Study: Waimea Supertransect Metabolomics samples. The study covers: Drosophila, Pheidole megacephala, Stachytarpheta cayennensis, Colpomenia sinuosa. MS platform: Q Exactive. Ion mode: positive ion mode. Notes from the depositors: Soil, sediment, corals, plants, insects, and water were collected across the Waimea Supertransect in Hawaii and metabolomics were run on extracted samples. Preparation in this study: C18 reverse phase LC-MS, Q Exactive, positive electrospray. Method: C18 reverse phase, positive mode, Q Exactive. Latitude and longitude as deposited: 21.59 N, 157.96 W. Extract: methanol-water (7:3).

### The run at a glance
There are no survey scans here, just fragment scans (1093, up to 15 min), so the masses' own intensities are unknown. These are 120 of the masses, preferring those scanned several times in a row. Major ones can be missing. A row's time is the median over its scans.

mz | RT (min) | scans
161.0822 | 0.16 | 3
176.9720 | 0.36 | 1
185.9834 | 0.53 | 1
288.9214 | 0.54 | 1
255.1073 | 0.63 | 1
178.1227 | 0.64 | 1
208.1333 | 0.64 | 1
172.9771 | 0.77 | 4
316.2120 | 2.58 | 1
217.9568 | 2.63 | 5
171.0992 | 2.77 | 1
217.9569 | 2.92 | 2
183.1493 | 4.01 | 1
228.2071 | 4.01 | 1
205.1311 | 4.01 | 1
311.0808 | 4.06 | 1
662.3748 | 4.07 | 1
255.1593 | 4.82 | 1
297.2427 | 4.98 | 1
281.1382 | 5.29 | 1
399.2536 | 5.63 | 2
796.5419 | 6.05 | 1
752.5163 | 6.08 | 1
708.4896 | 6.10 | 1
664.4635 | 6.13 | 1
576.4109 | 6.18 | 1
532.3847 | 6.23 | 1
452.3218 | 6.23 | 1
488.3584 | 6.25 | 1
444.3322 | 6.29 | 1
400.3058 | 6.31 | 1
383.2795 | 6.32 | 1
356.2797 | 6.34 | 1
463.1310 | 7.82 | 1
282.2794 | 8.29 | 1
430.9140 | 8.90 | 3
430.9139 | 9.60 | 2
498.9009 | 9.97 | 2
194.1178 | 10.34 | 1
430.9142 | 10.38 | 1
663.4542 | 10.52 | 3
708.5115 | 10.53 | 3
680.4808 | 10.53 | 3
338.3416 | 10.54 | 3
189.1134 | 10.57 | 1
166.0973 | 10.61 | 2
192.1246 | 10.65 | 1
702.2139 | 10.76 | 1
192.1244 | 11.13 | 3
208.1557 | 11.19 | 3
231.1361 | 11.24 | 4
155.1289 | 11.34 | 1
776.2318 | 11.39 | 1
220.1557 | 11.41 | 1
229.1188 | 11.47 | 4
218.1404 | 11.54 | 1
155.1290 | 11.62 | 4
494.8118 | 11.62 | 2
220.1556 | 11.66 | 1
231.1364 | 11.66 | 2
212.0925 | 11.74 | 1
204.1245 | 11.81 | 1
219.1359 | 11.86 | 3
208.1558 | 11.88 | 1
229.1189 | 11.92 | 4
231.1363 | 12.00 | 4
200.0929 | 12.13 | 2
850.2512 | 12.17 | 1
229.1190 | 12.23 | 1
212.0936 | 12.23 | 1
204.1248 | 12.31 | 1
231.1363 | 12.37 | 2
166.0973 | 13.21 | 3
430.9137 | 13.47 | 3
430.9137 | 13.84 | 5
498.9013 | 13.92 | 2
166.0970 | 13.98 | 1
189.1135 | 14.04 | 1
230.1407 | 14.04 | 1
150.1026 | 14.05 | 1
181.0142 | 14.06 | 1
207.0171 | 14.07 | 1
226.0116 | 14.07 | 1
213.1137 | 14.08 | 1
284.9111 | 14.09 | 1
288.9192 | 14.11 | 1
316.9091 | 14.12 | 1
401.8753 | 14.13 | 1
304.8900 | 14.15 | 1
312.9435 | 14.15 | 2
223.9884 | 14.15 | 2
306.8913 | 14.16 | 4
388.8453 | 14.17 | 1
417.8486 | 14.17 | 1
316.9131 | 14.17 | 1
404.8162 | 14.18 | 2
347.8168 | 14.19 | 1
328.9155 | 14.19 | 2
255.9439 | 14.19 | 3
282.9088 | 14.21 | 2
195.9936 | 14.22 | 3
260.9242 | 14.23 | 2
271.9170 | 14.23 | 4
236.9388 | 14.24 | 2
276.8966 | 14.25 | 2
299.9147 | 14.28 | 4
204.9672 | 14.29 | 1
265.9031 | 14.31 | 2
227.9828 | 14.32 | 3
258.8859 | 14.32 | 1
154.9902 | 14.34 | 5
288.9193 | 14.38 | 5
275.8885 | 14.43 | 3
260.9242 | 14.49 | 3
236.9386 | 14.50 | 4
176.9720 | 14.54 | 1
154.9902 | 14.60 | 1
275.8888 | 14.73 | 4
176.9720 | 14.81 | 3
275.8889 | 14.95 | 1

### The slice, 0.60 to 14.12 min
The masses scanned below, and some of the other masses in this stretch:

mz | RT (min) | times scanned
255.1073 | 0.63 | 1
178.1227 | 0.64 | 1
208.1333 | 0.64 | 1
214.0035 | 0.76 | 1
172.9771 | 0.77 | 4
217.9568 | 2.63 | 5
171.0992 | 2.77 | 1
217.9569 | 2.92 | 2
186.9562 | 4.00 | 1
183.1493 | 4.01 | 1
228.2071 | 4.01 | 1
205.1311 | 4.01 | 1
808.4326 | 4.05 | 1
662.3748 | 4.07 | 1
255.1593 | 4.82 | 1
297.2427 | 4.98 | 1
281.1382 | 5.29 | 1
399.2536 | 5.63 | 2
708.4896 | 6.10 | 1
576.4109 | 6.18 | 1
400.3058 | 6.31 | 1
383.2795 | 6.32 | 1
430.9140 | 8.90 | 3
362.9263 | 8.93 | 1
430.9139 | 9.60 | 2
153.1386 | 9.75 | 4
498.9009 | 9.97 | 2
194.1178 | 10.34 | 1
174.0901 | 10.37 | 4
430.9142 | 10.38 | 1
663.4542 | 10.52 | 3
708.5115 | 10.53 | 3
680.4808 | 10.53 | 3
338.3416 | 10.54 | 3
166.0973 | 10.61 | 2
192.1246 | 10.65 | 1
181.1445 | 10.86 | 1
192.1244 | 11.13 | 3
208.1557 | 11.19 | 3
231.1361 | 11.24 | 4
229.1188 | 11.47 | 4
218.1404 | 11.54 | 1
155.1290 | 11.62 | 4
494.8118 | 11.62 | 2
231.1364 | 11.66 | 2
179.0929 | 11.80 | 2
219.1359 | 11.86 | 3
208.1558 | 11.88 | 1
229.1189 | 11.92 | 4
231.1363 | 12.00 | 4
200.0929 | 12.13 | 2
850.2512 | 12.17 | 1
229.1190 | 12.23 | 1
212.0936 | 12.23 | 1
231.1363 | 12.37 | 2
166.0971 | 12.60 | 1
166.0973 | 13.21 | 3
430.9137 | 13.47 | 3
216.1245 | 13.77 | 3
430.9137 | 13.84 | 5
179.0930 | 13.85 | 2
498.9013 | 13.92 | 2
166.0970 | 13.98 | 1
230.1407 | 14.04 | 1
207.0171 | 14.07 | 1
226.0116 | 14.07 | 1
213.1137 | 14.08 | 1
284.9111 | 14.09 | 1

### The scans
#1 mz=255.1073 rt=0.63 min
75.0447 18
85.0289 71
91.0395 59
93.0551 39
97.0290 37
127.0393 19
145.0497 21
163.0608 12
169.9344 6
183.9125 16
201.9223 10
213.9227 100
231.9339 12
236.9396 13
C9H19O8+; most likely C9H18O8 as [M+H]+. No structure assigned.
Peak formulas, by exact mass: 163.0608 = C6H11O5+ loss of C3H8O3; 145.0497 = C6H9O4+; 127.0393 = C6H7O3+; 97.0290 = C5H5O2+; 93.0551 = C3H9O3+; 91.0395 = C3H7O3+; 85.0289 = C4H5O2+; 75.0447 = C3H7O2+
Candidates for C9H18O8 [M+H]+, with the chance of each: 0.52 OCC(O)COC1OC(CO)C(O)C(O)C1O; 0.23 2-(alpha-galactosyl)glycerol, OCC(CO)OC1OC(CO)C(O)C(O)C1O; 0.03 OCC(O)COC1(O)COC(C(O)CO)C1O; 0.22 other

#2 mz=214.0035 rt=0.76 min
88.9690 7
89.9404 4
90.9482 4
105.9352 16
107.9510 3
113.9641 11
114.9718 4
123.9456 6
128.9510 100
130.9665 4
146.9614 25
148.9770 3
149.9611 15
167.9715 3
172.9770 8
Reads as inorganic or metal-containing ion.

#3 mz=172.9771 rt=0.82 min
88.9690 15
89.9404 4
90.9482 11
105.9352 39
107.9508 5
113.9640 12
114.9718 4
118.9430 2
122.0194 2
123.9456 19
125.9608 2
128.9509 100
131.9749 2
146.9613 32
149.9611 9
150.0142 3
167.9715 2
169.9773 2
Reads as inorganic or metal-containing ion.

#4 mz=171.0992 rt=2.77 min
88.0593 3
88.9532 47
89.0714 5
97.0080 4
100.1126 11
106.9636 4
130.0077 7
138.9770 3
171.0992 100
No confident formula. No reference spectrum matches.

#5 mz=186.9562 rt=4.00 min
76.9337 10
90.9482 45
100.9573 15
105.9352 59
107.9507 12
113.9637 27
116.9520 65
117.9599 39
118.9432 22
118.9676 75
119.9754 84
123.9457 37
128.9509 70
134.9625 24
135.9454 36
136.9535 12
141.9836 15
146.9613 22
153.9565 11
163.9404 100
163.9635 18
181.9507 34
Reads as inorganic or metal-containing ion.

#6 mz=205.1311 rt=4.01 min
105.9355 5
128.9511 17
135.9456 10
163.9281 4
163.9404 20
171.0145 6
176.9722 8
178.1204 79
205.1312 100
Best ion formula, uncertain: C10H18N2NaO+.
Peak formulas, by exact mass: 205.1312 = precursor; 178.1204 = C9H17NNaO+ loss of HCN

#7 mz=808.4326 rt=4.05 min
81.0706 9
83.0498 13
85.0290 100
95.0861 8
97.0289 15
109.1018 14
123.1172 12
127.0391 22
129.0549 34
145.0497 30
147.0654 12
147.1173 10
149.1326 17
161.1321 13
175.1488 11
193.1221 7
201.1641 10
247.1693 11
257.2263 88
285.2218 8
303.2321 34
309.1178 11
C38H66NO17+; most likely C38H62O17 as [M+NH4]+. No structure assigned.
Peak formulas, by exact mass: 303.2321 = C20H31O2+; 285.2218 = C20H29O+; 247.1693 = C16H23O2+; 201.1641 = C15H21+; 193.1221 = C12H17O2+; 175.1488 = C13H19+; 149.1326 = C11H17+; 147.1173 = C11H15+; 147.0654 = C6H11O4+; 145.0497 = C6H9O4+; 129.0549 = C6H9O3+; 127.0391 = C6H7O3+; 123.1172 = C9H15+; 109.1018 = C8H13+; 97.0289 = C5H5O2+; 95.0861 = C7H11+; 85.0290 = C4H5O2+; 83.0498 = C5H7O+; 81.0706 = C6H9+

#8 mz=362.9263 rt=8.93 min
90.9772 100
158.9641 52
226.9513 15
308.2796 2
Reads as salt cluster ion.

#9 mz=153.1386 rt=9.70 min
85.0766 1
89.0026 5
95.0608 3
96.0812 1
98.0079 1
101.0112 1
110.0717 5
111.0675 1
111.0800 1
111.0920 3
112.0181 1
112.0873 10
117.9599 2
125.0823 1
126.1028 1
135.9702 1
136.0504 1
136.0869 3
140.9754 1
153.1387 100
Best ion formula, uncertain: C9H17N2+. This spectrum alone may not be enough to confirm it.

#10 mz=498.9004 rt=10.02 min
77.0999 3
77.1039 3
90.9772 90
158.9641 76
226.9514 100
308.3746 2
Reads as salt cluster ion.

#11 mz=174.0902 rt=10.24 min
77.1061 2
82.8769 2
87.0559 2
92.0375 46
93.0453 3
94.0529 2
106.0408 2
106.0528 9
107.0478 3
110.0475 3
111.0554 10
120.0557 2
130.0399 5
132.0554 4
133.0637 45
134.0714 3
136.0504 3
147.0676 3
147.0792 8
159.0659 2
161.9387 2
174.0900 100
Neutral losses: HCN to 147.0792. By mass alone: 134.0714 C7H8N3+, 130.0399 C7H4N3+. No confident formula. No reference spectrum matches.

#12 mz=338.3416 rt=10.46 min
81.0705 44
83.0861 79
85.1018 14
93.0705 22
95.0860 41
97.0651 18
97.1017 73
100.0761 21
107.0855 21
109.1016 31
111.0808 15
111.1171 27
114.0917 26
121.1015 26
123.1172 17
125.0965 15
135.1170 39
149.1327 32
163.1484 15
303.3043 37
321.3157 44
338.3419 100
C22H44NO+; most likely C22H43NO as [M+H]+. No structure assigned.
Peak formulas, by exact mass: 338.3419 = precursor; 321.3157 = C22H41O+ loss of NH3; 163.1484 = C12H19+; 149.1327 = C11H17+; 135.1170 = C10H15+; 125.0965 = C8H13O+; 123.1172 = C9H15+; 121.1015 = C9H13+; 114.0917 = C6H12NO+; 111.1171 = C8H15+; 111.0808 = C7H11O+; 109.1016 = C8H13+; 107.0855 = C8H11+; 100.0761 = C5H10NO+; 97.1017 = C7H13+; 97.0651 = C6H9O+; 95.0860 = C7H11+; 93.0705 = C7H9+; 85.1018 = C6H13+; 83.0861 = C6H11+; 81.0705 = C6H9+

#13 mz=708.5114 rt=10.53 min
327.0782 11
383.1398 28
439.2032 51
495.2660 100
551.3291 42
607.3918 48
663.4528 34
Ranked ion formulas (unconfirmed): C37H76NO7P2+, score 0.12. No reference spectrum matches.

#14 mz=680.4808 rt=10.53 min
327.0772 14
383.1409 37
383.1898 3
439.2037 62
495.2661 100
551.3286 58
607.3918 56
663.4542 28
[M+NH4]+ of C42H63O4P, probably Tris(2,4-di-tert-butylphenyl)phosphate, CC(C)(C)c1ccc(OP(=O)(Oc2ccc(C(C)(C)C)cc2C(C)(C)C)Oc2ccc(C(C)(C)C)cc2C(C)(C)C)c(C(C)(C)C)c1.
Peak formulas, by exact mass: 663.4542 = C42H64O4P+ loss of NH3; 607.3918 = C38H56O4P+ loss of C4H11N; 551.3286 = C34H48O4P+; 495.2661 = C30H40O4P+; 439.2037 = C26H32O4P+; 383.1409 = C22H24O4P+
Candidates for C42H63O4P [M+NH4]+, with the chance of each: 0.84 Tris(2,4-di-tert-butylphenyl)phosphate, CC(C)(C)c1ccc(OP(=O)(Oc2ccc(C(C)(C)C)cc2C(C)(C)C)Oc2ccc(C(C)(C)C)cc2C(C)(C)C)c(C(C)(C)C)c1; 0.16 other

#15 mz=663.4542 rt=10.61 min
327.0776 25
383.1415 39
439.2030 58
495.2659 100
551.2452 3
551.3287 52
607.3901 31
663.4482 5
Comes out with scan 14, and the two masses fit one molecule, C42H63O4P, as [M+NH4]+ there and [M+H]+ here. Level 2: Tris(2,4-di-tert-butylphenyl)phosphate | C42H63O4P | [M+H]+ | CC(C)(C)c1ccc(OP(=O)(Oc2ccc(C(C)(C)C)cc2C(C)(C)C)Oc2ccc(C(C)(C)C)cc2C(C)(C)C)c(C(C)(C)C)c1.
Peak formulas, by exact mass: 663.4482 = precursor; 551.3287 = C34H48O4P+; 495.2659 = C30H40O4P+; 383.1415 = C22H24O4P+

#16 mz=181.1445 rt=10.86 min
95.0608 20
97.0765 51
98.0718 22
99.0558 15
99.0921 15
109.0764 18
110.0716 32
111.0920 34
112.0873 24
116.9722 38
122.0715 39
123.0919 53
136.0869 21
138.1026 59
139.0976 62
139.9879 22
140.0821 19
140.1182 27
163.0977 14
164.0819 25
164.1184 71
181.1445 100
Best ion formula, uncertain: C9H17N4+.
Peak formulas, by exact mass: 181.1445 = precursor; 164.1184 = C9H14N3+ loss of NH3; 140.1182 = C7H14N3+ loss of C2H3N; 139.0976 = C6H11N4+ loss of C3H6; 138.1026 = C7H12N3+ loss of C2H5N; 136.0869 = C7H10N3+ loss of C2H7N; 123.0919 = C7H11N2+ loss of C2H6N2; 122.0715 = C6H8N3+ loss of C3H9N; 112.0873 = C5H10N3+ loss of C4H7N; 111.0920 = C6H11N2+ loss of C3H6N2; 110.0716 = C5H8N3+ loss of C4H9N; 109.0764 = C6H9N2+ loss of C3H8N2; 99.0921 = C5H11N2+ loss of C4H6N2; 98.0718 = C4H8N3+ loss of C5H9N; 97.0765 = C5H9N2+ loss of C4H8N2; 95.0608 = C5H7N2+ loss of C4H10N2

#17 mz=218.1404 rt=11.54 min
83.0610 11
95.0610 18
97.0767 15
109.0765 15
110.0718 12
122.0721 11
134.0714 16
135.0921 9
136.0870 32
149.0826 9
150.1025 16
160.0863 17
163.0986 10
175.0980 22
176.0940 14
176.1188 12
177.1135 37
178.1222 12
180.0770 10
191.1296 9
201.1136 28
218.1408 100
The ion is C11H16N5+. This scan alone may not settle the call.
Peak formulas, by exact mass: 218.1408 = precursor; 201.1136 = C11H13N4+ loss of NH3; 191.1296 = C10H15N4+ loss of HCN; 178.1222 = C9H14N4+•; 176.1188 = C10H14N3+ loss of CH2N2; 176.0940 = C8H10N5+ loss of C3H6; 175.0980 = C9H11N4+ loss of C2H5N; 163.0986 = C8H11N4+ loss of C3H5N; 150.1025 = C8H12N3+ loss of C3H4N2; 149.0826 = C7H9N4+ loss of C4H7N; 136.0870 = C7H10N3+ loss of C4H6N2; 135.0921 = C8H11N2+ loss of C3H5N3; 134.0714 = C7H8N3+ loss of C4H8N2; 122.0721 = C6H8N3+ loss of C5H8N2; 110.0718 = C5H8N3+; 109.0765 = C6H9N2+; 97.0767 = C5H9N2+; 95.0610 = C5H7N2+; 83.0610 = C4H7N2+

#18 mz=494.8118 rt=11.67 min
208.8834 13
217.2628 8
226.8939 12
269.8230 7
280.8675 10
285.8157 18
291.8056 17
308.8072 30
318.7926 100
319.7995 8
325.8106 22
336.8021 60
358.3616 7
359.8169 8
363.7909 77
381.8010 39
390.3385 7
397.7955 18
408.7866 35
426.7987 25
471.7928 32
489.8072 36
Reads as inorganic or metal-containing ion.

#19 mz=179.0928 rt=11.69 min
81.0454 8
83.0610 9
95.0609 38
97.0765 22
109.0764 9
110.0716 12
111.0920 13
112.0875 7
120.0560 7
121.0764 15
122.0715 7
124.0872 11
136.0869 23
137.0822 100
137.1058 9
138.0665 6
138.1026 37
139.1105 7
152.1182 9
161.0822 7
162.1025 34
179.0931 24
C8H11N4O+; most likely C8H10N4O as [M+H]+. No structure assigned.
Peak formulas, by exact mass: 179.0931 = precursor; 161.0822 = C8H9N4+ loss of H2O; 138.0665 = C6H8N3O+ loss of C2H3N; 137.0822 = C6H9N4+ loss of C2H2O; 136.0869 = C7H10N3+ loss of HNCO; 124.0872 = C6H10N3+ loss of C2HNO; 122.0715 = C6H8N3+ loss of C2H3NO; 121.0764 = C7H9N2+ loss of CH2N2O; 120.0560 = C6H6N3+ loss of C2H5NO; 112.0875 = C5H10N3+ loss of C3HNO; 111.0920 = C6H11N2+ loss of C2N2O; 110.0716 = C5H8N3+ loss of C3H3NO; 109.0764 = C6H9N2+ loss of C2H2N2O; 97.0765 = C5H9N2+ loss of C3H2N2O; 95.0609 = C5H7N2+ loss of C3H4N2O; 83.0610 = C4H7N2+ loss of C4H4N2O; 81.0454 = C4H5N2+ loss of C4H6N2O

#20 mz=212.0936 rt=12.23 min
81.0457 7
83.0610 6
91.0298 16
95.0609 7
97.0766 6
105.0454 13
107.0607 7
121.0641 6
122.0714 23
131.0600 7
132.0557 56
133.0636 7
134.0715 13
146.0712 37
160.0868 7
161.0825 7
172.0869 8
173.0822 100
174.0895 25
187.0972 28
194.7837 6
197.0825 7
By mass alone: 134.0715 C7H8N3+, 132.0557 C7H6N3+, 122.0714 C6H8N3+, 107.0607 C6H7N2+, 105.0454 C6H5N2+, 97.0766 C5H9N2+, 95.0609 C5H7N2+, 91.0298 C5H3N2+, 83.0610 C4H7N2+. Ranked ion formulas (unconfirmed): C11H10N5+, score 0.40. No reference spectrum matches.

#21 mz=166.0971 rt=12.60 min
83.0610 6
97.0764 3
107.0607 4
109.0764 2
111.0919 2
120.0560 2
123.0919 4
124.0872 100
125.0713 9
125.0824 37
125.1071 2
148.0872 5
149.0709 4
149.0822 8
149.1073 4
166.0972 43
C8H12N3O+; most likely C8H11N3O as [M+H]+. No structure assigned.
Peak formulas, by exact mass: 166.0972 = precursor; 148.0872 = C8H10N3+ loss of H2O; 125.0713 = C6H9N2O+ loss of C2H3N; 124.0872 = C6H10N3+ loss of C2H2O; 123.0919 = C7H11N2+ loss of HNCO; 107.0607 = C6H7N2+ loss of C2H5NO; 83.0610 = C4H7N2+ loss of C4H5NO
Candidates for C8H11N3O [M+H]+, with the chance of each: 0.09 N-(2,5-dimethylpyrimidin-4-yl)acetamide, CC(=O)Nc1nc(C)ncc1C (in silico); 0.04 CC(=O)Nc1cnc(C)nc1C (in silico); 0.04 CC(=O)Nc1nc(C)cnc1C (in silico); 0.83 other

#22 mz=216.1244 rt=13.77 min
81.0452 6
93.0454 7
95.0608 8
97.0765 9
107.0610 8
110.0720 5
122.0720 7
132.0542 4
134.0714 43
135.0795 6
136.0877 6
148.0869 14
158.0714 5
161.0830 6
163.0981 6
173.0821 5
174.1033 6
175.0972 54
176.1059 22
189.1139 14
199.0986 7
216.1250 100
The ion is C11H14N5+.
Peak formulas, by exact mass: 216.1250 = precursor; 199.0986 = C11H11N4+ loss of NH3; 189.1139 = C10H13N4+ loss of HCN; 176.1059 = C9H12N4+•; 174.1033 = C10H12N3+ loss of CH2N2; 173.0821 = C9H9N4+ loss of C2H5N; 163.0981 = C8H11N4+ loss of C3H3N; 161.0830 = C8H9N4+ loss of C3H5N; 158.0714 = C9H8N3+ loss of C2H6N2; 148.0869 = C8H10N3+ loss of C3H4N2; 136.0877 = C7H10N3+ loss of C4H4N2; 135.0795 = C7H9N3+•; 134.0714 = C7H8N3+ loss of C4H6N2; 122.0720 = C6H8N3+ loss of C5H6N2; 110.0720 = C5H8N3+; 107.0610 = C6H7N2+; 97.0765 = C5H9N2+; 95.0608 = C5H7N2+; 93.0454 = C5H5N2+; 81.0452 = C4H5N2+

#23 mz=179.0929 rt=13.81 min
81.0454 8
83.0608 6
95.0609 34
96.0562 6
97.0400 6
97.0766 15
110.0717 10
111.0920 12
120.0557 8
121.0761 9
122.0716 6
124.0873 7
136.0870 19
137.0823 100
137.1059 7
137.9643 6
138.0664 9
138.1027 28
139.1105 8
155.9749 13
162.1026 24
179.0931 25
C8H11N4O+; most likely C8H10N4O as [M+H]+. No structure assigned.
Peak formulas, by exact mass: 179.0931 = precursor; 138.0664 = C6H8N3O+ loss of C2H3N; 137.0823 = C6H9N4+ loss of C2H2O; 136.0870 = C7H10N3+ loss of HNCO; 124.0873 = C6H10N3+ loss of C2HNO; 122.0716 = C6H8N3+ loss of C2H3NO; 121.0761 = C7H9N2+ loss of CH2N2O; 120.0557 = C6H6N3+ loss of C2H5NO; 111.0920 = C6H11N2+ loss of C2N2O; 110.0717 = C5H8N3+ loss of C3H3NO; 97.0766 = C5H9N2+ loss of C3H2N2O; 97.0400 = C4H5N2O+ loss of C4H6N2; 96.0562 = C4H6N3+ loss of C4H5NO; 95.0609 = C5H7N2+ loss of C3H4N2O; 83.0608 = C4H7N2+ loss of C4H4N2O; 81.0454 = C4H5N2+ loss of C4H6N2O

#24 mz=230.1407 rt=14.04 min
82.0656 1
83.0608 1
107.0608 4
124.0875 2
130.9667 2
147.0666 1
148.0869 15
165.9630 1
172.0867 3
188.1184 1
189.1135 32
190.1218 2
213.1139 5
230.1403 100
Best ion formula, uncertain: C12H16N5+.
Peak formulas, by exact mass: 230.1403 = precursor; 213.1139 = C12H13N4+ loss of NH3; 189.1135 = C10H13N4+ loss of C2H3N; 172.0867 = C10H10N3+ loss of C2H6N2; 148.0869 = C8H10N3+ loss of C4H6N2; 124.0875 = C6H10N3+; 107.0608 = C6H7N2+; 82.0656 = C5H8N+

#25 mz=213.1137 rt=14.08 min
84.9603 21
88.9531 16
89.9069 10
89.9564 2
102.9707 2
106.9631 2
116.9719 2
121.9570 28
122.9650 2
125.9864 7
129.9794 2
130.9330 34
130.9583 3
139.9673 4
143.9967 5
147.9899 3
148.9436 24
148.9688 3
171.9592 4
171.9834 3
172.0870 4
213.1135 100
Reads as inorganic or metal-containing ion.

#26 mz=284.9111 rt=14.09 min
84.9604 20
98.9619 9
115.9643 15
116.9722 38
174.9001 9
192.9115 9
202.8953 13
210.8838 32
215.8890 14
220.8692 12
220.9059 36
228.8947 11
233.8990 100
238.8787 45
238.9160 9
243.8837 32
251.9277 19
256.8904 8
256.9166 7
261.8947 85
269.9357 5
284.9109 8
Reads as inorganic or metal-containing ion.

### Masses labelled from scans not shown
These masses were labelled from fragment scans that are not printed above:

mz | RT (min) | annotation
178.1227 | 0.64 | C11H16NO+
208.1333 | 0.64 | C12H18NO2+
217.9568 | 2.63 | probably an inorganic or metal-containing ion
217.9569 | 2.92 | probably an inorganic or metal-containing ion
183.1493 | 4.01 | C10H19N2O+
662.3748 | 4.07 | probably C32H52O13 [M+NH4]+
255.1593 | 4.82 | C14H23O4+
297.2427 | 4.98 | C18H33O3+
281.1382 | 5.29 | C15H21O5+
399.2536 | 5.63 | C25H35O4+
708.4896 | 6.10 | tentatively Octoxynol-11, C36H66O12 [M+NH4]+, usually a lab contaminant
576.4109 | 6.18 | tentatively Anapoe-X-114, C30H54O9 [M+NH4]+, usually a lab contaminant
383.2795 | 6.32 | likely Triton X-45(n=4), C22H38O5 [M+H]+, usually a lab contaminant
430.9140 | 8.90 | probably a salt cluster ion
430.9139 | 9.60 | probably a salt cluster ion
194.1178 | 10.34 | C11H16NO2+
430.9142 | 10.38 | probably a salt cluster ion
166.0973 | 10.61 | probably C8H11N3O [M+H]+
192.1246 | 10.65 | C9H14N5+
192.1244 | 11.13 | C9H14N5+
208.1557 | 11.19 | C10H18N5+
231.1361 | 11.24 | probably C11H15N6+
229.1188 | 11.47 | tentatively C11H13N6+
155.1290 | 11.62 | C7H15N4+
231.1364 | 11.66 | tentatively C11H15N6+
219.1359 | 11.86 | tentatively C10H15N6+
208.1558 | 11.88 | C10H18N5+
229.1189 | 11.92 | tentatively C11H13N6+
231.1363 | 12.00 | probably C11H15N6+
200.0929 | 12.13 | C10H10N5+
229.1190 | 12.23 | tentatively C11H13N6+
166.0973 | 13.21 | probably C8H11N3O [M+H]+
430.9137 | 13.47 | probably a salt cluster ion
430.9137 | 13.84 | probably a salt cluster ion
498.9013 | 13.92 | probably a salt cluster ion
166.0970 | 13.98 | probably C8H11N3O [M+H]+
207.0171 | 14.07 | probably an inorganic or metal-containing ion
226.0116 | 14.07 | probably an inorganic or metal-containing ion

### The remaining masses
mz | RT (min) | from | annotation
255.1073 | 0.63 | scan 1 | probably C9H18O8 [M+H]+
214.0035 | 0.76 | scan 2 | probably an inorganic or metal-containing ion
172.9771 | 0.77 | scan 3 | probably an inorganic or metal-containing ion
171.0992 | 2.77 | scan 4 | unknown
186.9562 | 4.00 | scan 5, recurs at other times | probably an inorganic or metal-containing ion (perhaps background, or a peak's tail)
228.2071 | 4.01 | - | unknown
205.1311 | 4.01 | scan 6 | tentatively C10H18N2NaO+
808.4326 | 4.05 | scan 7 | probably C38H62O17 [M+NH4]+
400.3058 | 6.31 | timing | probably [M+NH4]+ of the molecule that gives 383.2795 (likely Triton X-45(n=4)), usually a lab contaminant
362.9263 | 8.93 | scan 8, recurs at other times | probably a salt cluster ion (perhaps background, or a peak's tail)
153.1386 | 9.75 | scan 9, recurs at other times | tentatively C9H17N2+ (perhaps background, or a peak's tail)
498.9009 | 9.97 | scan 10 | probably a salt cluster ion
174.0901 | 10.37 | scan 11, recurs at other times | unknown (perhaps background, or a peak's tail)
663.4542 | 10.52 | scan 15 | putatively Tris(2,4-di-tert-butylphenyl)phosphate, C42H63O4P [M+H]+, usually a lab contaminant
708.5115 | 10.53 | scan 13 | unknown
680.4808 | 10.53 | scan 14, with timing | probably [M+NH4]+ of the molecule that gives 663.4542 (putatively Tris(2,4-di-tert-butylphenyl)phosphate), usually a lab contaminant
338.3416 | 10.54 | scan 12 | probably C22H43NO [M+H]+
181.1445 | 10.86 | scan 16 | tentatively C9H17N4+
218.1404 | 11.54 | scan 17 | probably C11H16N5+
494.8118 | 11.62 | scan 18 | probably an inorganic or metal-containing ion
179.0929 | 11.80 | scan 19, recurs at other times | probably C8H10N4O [M+H]+ (perhaps background, or a peak's tail)
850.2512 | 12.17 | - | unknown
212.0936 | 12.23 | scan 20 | unknown
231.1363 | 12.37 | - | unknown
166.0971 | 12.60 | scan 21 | probably C8H11N3O [M+H]+
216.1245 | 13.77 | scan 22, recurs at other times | C11H14N5+ (perhaps background, or a peak's tail)
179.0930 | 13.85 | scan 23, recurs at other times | probably C8H10N4O [M+H]+ (perhaps background, or a peak's tail)
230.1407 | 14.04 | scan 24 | tentatively C12H16N5+
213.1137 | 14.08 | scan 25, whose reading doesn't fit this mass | unknown
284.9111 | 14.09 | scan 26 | probably an inorganic or metal-containing ion

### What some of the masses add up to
- At 6.32 min, 2 masses probably come from one molecule, likely Triton X-45(n=4) (C22H38O5), usually a lab contaminant: 383.2795 [M+H]+ and 400.3058 [M+NH4]+.
- At 10.52 min, 2 masses probably come from one molecule, putatively Tris(2,4-di-tert-butylphenyl)phosphate (C42H63O4P), usually a lab contaminant: 663.4542 [M+H]+ and 680.4808 [M+NH4]+.